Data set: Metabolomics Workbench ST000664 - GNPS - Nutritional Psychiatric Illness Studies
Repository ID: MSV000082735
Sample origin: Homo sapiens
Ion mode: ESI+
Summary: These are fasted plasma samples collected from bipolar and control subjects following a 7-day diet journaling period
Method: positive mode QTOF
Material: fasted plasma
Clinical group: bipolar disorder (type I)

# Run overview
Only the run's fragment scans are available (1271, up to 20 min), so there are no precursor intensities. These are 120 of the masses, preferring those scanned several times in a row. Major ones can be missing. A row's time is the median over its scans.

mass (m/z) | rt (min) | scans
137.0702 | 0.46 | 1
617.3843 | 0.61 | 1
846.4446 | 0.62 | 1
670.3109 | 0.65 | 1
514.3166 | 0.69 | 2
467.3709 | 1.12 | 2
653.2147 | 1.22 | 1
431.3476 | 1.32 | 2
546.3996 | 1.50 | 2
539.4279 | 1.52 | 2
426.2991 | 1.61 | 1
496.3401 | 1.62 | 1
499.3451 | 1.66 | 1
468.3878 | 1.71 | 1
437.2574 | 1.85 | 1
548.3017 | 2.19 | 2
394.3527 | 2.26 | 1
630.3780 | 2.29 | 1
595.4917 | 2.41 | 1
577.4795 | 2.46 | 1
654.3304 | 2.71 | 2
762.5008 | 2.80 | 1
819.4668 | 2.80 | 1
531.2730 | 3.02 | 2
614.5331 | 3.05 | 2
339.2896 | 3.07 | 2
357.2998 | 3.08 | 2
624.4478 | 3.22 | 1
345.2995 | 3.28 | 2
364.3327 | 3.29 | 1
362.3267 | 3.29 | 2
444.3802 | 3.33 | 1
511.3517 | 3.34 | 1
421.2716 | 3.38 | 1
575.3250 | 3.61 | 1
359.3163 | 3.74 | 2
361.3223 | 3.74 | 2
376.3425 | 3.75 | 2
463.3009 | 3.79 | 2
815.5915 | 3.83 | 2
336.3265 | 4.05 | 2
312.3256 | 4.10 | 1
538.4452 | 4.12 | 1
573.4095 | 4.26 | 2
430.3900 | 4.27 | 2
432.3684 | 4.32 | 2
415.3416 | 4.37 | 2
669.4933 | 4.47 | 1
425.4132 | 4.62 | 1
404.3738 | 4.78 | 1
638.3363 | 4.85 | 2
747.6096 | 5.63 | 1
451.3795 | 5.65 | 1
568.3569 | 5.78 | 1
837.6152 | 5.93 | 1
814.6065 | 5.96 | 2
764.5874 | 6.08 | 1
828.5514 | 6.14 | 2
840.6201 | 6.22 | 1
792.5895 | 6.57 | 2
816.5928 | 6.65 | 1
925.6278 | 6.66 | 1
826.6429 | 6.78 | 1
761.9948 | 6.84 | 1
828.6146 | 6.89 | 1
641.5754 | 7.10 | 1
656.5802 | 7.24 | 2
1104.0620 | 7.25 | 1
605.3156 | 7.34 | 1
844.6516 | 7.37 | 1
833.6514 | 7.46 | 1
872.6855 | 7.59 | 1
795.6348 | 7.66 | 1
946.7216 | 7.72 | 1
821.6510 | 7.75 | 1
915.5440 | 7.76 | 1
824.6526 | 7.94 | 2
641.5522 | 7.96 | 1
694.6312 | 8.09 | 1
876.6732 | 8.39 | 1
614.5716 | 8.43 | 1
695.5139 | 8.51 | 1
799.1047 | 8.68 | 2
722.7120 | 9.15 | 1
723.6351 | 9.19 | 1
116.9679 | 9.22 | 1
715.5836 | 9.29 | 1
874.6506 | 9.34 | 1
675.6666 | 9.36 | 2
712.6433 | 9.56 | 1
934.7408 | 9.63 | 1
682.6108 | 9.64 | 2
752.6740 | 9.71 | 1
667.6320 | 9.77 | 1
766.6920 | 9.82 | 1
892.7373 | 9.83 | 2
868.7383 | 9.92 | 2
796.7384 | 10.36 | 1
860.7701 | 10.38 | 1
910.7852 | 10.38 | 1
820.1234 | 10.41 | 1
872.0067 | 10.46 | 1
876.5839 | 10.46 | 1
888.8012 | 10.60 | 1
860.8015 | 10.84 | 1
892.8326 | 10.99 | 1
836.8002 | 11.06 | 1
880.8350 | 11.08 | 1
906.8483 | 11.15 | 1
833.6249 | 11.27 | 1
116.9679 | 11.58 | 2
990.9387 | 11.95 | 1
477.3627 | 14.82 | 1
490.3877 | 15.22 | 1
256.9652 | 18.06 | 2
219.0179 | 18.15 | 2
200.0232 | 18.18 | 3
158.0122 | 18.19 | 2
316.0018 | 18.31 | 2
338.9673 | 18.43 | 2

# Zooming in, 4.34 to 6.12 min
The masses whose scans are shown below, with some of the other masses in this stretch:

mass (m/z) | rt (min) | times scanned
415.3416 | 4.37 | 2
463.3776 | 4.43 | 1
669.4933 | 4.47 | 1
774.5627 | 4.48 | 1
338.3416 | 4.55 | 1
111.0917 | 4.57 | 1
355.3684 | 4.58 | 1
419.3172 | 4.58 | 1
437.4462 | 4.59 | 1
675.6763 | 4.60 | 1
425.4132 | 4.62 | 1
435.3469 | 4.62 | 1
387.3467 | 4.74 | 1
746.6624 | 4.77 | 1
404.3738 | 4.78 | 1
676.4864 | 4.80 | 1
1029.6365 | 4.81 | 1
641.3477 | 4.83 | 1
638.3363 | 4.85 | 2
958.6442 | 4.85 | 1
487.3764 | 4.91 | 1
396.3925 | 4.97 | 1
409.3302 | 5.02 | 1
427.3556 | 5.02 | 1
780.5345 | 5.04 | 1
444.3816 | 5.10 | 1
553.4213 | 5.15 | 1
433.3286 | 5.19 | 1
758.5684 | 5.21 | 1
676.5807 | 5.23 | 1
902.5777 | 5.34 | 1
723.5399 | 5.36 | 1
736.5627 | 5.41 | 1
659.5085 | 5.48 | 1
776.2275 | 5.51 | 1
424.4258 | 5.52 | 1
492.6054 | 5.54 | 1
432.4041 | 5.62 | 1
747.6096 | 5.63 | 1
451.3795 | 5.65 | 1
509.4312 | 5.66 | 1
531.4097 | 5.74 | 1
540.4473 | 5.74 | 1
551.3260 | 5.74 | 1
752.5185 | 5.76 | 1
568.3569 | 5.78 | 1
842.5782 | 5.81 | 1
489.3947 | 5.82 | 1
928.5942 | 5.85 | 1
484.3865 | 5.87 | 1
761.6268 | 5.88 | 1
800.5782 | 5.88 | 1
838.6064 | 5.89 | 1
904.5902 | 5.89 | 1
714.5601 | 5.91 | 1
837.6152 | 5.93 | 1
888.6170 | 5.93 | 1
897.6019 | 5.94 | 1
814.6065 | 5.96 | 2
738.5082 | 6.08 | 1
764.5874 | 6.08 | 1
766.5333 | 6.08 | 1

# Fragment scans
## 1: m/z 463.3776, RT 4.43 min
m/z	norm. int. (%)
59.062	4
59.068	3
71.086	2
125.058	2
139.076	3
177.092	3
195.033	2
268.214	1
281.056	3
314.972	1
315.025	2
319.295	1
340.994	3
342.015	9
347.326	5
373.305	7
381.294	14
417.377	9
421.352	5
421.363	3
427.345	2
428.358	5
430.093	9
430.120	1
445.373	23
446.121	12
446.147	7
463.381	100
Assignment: The ion is C29H51O4+.

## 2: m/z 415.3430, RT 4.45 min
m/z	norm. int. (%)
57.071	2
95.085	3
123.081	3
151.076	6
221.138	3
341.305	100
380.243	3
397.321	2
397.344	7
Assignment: C24H47O5+; most likely C24H46O5 as [M+H]+. No structure assigned. Estimated probability 0.95.
Peaks:
m/z 151.076 C9H11O2+
m/z 341.305 C21H41O3+ (loss of C3H6O2)

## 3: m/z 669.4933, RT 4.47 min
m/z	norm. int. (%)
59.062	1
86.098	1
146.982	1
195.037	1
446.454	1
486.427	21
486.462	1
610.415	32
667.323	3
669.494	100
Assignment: Ion formula probably C35H71N2NaO6P+. A better scan would help confirm this.

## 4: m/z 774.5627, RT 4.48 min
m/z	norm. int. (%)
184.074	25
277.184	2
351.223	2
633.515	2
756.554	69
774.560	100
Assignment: A weak lead: PC 34:2;O, C42H80NO9P, [M+H]+. A better scan would help confirm this. Estimated probability 0.70.
Peaks:
m/z 184.074 C5H15NO4P+
m/z 756.554 C42H79NO8P+ (loss of H2O)
m/z 774.560 precursor

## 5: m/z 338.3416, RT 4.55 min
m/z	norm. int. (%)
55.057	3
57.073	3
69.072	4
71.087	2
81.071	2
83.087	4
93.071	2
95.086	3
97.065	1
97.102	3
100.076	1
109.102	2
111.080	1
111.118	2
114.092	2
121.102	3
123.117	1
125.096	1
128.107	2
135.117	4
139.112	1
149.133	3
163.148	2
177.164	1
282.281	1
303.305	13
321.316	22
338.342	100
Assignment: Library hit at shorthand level: FA 22:1 amide | C22H43NO | [M+H]+. (fatty acid amide).
Peaks:
m/z 81.071 C6H9+
m/z 83.087 C6H11+
m/z 93.071 C7H9+
m/z 95.086 C7H11+
m/z 97.065 C6H9O+
m/z 97.102 C7H13+
m/z 100.076 C5H10NO+
m/z 109.102 C8H13+
m/z 111.080 C7H11O+
m/z 111.118 C8H15+
m/z 114.092 C6H12NO+
m/z 121.102 C9H13+
m/z 123.117 C9H15+
m/z 125.096 C8H13O+
m/z 128.107 C7H14NO+
m/z 135.117 C10H15+
m/z 139.112 C9H15O+ (loss of C13H29N)
m/z 149.133 C11H17+
m/z 163.148 C12H19+
m/z 177.164 C13H21+
m/z 303.305 C22H39+ (loss of H2O + NH3)
m/z 321.316 C22H41O+ (loss of NH3)
m/z 338.342 precursor

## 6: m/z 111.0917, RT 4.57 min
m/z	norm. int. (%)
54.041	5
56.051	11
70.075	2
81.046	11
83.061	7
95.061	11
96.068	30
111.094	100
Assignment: Putatively 2-Ethyl-4-methyl-1H-imidazole (C6H10N2, [M+H]+): CCc1nc(C)c[nH]1 No standard was run, so an isomer is possible. Compound class: Organoheterocyclic compounds > Azoles.
Peaks:
m/z 81.046 C4H5N2+ (loss of C2H6)
m/z 83.061 C4H7N2+ (loss of C2H4)
m/z 95.061 C5H7N2+ (loss of CH4)

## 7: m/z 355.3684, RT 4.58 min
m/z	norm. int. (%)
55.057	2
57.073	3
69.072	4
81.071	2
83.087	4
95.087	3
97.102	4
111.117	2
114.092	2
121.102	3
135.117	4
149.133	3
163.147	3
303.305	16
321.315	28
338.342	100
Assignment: Elutes with scan 5, and the two masses fit one molecule, C22H43NO, as [M+H]+ there and [M+NH4]+ here. So this ion is probably C22H47N2O+.
Peaks:
m/z 83.087 C6H11+
m/z 135.117 C10H15+
m/z 338.342 C22H44NO+ (loss of NH3)

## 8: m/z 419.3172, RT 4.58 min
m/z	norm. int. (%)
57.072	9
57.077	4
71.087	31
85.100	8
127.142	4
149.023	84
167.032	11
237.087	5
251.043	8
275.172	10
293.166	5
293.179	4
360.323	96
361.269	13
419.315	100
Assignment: The ion is C26H43O4+. A better scan would help confirm this.

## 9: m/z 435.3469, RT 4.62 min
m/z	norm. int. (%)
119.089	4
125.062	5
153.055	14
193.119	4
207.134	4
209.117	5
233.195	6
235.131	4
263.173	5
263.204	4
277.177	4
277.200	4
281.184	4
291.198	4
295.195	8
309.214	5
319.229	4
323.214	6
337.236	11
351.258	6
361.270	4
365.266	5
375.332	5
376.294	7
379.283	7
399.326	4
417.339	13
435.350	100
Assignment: Ion formula probably C27H47O4+.

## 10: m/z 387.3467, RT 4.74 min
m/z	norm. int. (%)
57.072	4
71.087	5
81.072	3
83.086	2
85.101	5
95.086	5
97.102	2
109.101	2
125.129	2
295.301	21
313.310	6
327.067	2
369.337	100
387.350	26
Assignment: The ion is C23H47O4+. Estimated probability 1.00. Class: Glycerolipids.
Peaks:
m/z 85.101 C6H13+
m/z 95.086 C7H11+
m/z 295.301 C20H39O+ (loss of C3H8O3)
m/z 313.310 C20H41O2+ (loss of C3H6O2)
m/z 369.337 C23H45O3+ (loss of H2O)
m/z 387.350 precursor

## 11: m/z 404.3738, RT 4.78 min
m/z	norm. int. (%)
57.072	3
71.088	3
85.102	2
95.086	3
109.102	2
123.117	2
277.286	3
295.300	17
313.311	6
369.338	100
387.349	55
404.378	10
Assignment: A weak lead: MG 20:0, C23H46O4, [M+NH4]+. Estimated probability 0.52.
Peaks:
m/z 295.300 C20H39O+
m/z 313.311 C20H41O2+ (loss of C3H9NO2)
m/z 369.338 C23H45O3+ (loss of H2O + NH3)
m/z 387.349 C23H47O4+ (loss of NH3)
m/z 404.378 precursor

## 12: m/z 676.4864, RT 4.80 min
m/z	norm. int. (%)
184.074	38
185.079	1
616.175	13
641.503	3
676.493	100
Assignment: C36H71NO8P+; most likely C36H70NO8P as [M+H]+. No structure assigned. Estimated probability 0.97. Class: Glycerophospholipids.
Peaks:
m/z 184.074 C5H15NO4P+
m/z 676.493 precursor

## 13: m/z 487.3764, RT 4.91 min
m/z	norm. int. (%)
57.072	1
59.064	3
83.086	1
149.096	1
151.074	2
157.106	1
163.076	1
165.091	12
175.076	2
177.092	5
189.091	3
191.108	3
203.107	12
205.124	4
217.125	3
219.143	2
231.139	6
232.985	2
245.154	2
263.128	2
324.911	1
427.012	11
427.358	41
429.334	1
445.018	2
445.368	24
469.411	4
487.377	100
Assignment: The ion is C31H51O4+. Estimated probability 1.00. Class: Prenol lipids.
Peaks:
m/z 165.091 C10H13O2+
m/z 175.076 C11H11O2+
m/z 177.092 C11H13O2+
m/z 189.091 C12H13O2+
m/z 191.108 C12H15O2+
m/z 203.107 C13H15O2+
m/z 231.139 C15H19O2+
m/z 245.154 C16H21O2+
m/z 263.128 C15H19O4+
m/z 427.358 C29H47O2+ (loss of C2H4O2)
m/z 445.368 C29H49O3+ (loss of C2H2O)
m/z 487.377 precursor

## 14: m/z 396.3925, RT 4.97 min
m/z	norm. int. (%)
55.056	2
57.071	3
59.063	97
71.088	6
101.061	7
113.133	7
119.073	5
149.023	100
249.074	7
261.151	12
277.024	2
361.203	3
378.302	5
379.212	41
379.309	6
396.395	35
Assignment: Small ions: 113.133 C8H17+, 101.061 C5H9O2+. No formula scored well. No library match.

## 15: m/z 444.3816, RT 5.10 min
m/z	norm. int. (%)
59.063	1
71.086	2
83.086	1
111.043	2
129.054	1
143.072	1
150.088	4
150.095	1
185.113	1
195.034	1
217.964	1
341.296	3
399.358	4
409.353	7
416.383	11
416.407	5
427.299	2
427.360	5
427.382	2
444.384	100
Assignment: Small ions: 83.086 C6H11+, 71.086 C5H11+. No formula scored well. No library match.

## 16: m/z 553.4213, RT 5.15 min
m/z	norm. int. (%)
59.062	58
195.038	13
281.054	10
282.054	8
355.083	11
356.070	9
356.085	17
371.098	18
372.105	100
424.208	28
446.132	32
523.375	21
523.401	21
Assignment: Ion formula probably C31H57N2O6+. This ion alone may not settle the call. Much of the strong signal is not assigned to this ion.

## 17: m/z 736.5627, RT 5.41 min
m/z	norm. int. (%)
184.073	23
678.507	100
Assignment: Ion formula probably C44H71N7NaO+. A better scan would help confirm this. Estimated probability 0.71.
Peaks:
m/z 678.507 C42H65N5NaO+ (loss of C2H6N2)

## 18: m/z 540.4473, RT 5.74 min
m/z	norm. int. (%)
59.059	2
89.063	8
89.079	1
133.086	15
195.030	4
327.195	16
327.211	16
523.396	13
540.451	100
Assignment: Ion formula probably C28H62NO8+.

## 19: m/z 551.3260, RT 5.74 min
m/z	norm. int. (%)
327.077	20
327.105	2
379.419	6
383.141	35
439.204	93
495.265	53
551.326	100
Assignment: Tentatively bis(2,4-ditert-butylphenyl) phenyl phosphate, CC(C)(C)c1ccc(OP(=O)(Oc2ccccc2)Oc2ccc(C(C)(C)C)cc2C(C)(C)C)c(C(C)(C)C)c1 (C34H47O4P, [M+H]+). Estimated probability 0.55. Class: Organic phosphoric acids and derivatives.
Possible structures for C34H47O4P [M+H]+ (probability):
bis(2,4-ditert-butylphenyl) phenyl phosphate, CC(C)(C)c1ccc(OP(=O)(Oc2ccccc2)Oc2ccc(C(C)(C)C)cc2C(C)(C)C)c(C(C)(C)C)c1 (0.55)
something else (0.45)
Peaks:
m/z 327.077 C18H16O4P+
m/z 383.141 C22H24O4P+ (loss of C12H24)
m/z 439.204 C26H32O4P+ (loss of C8H16)
m/z 495.265 C30H40O4P+ (loss of C4H8)
m/z 551.326 precursor

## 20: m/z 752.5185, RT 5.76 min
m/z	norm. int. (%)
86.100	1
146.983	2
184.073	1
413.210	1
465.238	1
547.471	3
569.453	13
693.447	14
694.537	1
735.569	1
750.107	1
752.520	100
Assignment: The ion is C40H76NNaO8P+. Estimated probability 0.99. Class: Glycerophospholipids.
Peaks:
m/z 146.983 C2H5NaO4P+
m/z 693.447 C37H67NaO8P+ (loss of C3H9N)
m/z 752.520 precursor

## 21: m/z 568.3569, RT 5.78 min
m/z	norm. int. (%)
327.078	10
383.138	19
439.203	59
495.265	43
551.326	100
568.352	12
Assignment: Appears at about the same time as scan 19, and the two masses fit one molecule, C34H47O4P, as [M+H]+ there and [M+NH4]+ here. The ion is then C34H51NO4P+.
Possible structures for C34H47O4P [M+NH4]+ (probability):
bis(2,4-ditert-butylphenyl) phenyl phosphate, CC(C)(C)c1ccc(OP(=O)(Oc2ccccc2)Oc2ccc(C(C)(C)C)cc2C(C)(C)C)c(C(C)(C)C)c1 (0.22)
CC(C)(C)c1ccc(OP(=O)(Oc2ccc(C(C)(C)C)cc2)Oc2ccc(C(C)(C)C)cc2C(C)(C)C)cc1 (in silico) (0.12)
something else (0.66)
Peaks:
m/z 327.078 C18H16O4P+
m/z 439.203 C26H32O4P+ (loss of C8H19N)
m/z 495.265 C30H40O4P+ (loss of C4H11N)
m/z 551.326 C34H48O4P+ (loss of NH3)
m/z 568.352 precursor

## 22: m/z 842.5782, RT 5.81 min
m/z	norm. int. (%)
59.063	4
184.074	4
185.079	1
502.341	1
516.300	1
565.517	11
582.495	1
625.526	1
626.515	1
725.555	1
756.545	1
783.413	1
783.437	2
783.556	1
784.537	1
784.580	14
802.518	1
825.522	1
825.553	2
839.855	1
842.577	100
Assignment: Formula only (level 4): ion C42H85NO13P+; adduct uncertain.
Peaks:
m/z 184.074 C5H15NO4P+
m/z 502.341 C26H48NO8+
m/z 565.517 C36H69O4+
m/z 784.537 C39H79NO12P+ (loss of C3H6O)
m/z 825.553 C42H82O13P+ (loss of NH3)
m/z 842.577 precursor

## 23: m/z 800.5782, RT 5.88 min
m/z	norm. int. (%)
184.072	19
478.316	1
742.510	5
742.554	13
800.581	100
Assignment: Ion formula probably C44H83NO9P+. Estimated probability 0.78. Class: Glycerophospholipids.
Peaks:
m/z 478.316 C27H44NO6+
m/z 742.554 C42H79O8P+•
m/z 800.581 precursor

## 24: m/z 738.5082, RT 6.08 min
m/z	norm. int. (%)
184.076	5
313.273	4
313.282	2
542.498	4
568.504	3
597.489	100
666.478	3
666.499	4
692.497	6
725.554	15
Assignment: The ion is C41H73NO8P+. Estimated probability 0.98. Class: Glycerophospholipids.
Peaks:
m/z 184.076 C12H10NO+
m/z 597.489 C39H65O4+ (loss of C2H8NO4P)

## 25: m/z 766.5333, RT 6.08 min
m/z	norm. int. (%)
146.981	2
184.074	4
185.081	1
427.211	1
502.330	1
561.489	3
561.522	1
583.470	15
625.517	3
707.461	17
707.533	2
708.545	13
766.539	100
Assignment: The ion is C41H78NNaO8P+. Estimated probability 0.98. Class: Glycerophospholipids.
Peaks:
m/z 146.981 C2H5NaO4P+
m/z 185.081 C9H13O4+
m/z 625.517 C39H70NaO4+ (loss of C2H8NO4P)
m/z 707.461 C38H69NaO8P+ (loss of C3H9N)
m/z 766.539 precursor

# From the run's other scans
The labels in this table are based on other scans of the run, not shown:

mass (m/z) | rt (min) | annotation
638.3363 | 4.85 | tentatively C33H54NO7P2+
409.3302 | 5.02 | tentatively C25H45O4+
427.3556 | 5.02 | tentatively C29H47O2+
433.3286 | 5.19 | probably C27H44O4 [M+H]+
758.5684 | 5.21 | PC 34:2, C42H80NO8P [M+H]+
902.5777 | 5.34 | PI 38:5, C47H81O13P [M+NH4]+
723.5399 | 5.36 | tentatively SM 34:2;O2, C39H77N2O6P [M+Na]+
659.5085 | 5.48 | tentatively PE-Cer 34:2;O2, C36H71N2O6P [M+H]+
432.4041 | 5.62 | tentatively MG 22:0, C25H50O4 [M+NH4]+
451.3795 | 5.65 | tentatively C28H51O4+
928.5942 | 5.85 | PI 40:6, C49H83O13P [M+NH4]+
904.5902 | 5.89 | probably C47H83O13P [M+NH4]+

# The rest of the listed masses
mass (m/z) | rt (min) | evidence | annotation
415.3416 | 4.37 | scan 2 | probably C24H46O5 [M+H]+
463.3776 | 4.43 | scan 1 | probably C29H51O4+
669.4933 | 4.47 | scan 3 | tentatively C35H71N2NaO6P+
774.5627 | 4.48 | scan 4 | tentatively PC 34:2;O, C42H80NO9P [M+H]+
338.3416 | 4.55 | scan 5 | putatively FA 22:1 amide, C22H43NO [M+H]+, usually a lab contaminant
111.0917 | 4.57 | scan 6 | putatively 2-Ethyl-4-methyl-1H-imidazole, C6H10N2 [M+H]+
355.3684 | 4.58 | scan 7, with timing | probably [M+NH4]+ of the molecule that gives 338.3416 (putatively FA 22:1 amide), usually a lab contaminant
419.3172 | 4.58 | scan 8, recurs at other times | probably C26H43O4+ (perhaps background, or a peak's tail)
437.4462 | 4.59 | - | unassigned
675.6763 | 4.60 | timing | probably [2M+H]+ of the molecule that gives 338.3416 (putatively FA 22:1 amide), usually a lab contaminant
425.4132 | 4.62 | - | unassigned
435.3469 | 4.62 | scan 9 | tentatively C27H47O4+
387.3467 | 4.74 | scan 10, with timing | probably [M+H]+ of the molecule that gives 404.3738 (tentatively MG 20:0)
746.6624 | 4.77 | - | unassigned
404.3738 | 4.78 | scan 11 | tentatively MG 20:0, C23H46O4 [M+NH4]+
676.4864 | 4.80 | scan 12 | probably C36H70NO8P [M+H]+
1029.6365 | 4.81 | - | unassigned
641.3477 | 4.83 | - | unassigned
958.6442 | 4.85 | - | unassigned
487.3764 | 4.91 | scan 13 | C31H51O4+
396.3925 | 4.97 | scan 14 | unassigned
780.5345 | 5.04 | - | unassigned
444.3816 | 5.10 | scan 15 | unassigned
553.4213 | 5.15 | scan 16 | tentatively C31H57N2O6+ (the spectrum may be mixed)
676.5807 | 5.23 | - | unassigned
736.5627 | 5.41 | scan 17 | tentatively C44H71N7NaO+
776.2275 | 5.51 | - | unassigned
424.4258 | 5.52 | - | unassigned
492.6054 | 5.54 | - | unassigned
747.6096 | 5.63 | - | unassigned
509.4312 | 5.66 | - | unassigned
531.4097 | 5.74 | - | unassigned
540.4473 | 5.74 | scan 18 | tentatively C28H62NO8+
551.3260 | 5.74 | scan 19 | tentatively bis(2,4-ditert-butylphenyl) phenyl phosphate, C34H47O4P [M+H]+, usually a lab contaminant
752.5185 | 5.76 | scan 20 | C40H76NNaO8P+
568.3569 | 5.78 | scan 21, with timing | probably [M+NH4]+ of the molecule that gives 551.3260 (tentatively bis(2,4-ditert-butylphenyl) phenyl phosphate), usually a lab contaminant
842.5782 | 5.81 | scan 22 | C42H85NO13P+
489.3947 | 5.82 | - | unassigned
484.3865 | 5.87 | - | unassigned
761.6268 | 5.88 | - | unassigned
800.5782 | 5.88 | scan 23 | tentatively C44H83NO9P+
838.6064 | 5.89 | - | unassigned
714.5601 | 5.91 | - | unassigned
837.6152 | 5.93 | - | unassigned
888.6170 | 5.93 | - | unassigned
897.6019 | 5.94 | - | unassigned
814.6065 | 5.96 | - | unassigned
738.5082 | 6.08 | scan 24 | C41H73NO8P+
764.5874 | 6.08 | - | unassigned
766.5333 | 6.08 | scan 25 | C41H78NNaO8P+

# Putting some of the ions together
- At 4.55 min, 3 masses probably come from one molecule, putatively FA 22:1 amide (C22H43NO), usually a lab contaminant: 338.3416 [M+H]+, 355.3684 [M+NH4]+ and 675.6763 [2M+H]+.
- At 4.78 min, 2 masses probably come from one molecule, tentatively MG 20:0 (C23H46O4): 404.3738 [M+NH4]+ and 387.3467 [M+H]+.
- At 5.74 min, 2 masses probably come from one molecule, tentatively bis(2,4-ditert-butylphenyl) phenyl phosphate (C34H47O4P), usually a lab contaminant: 551.3260 [M+H]+ and 568.3569 [M+NH4]+.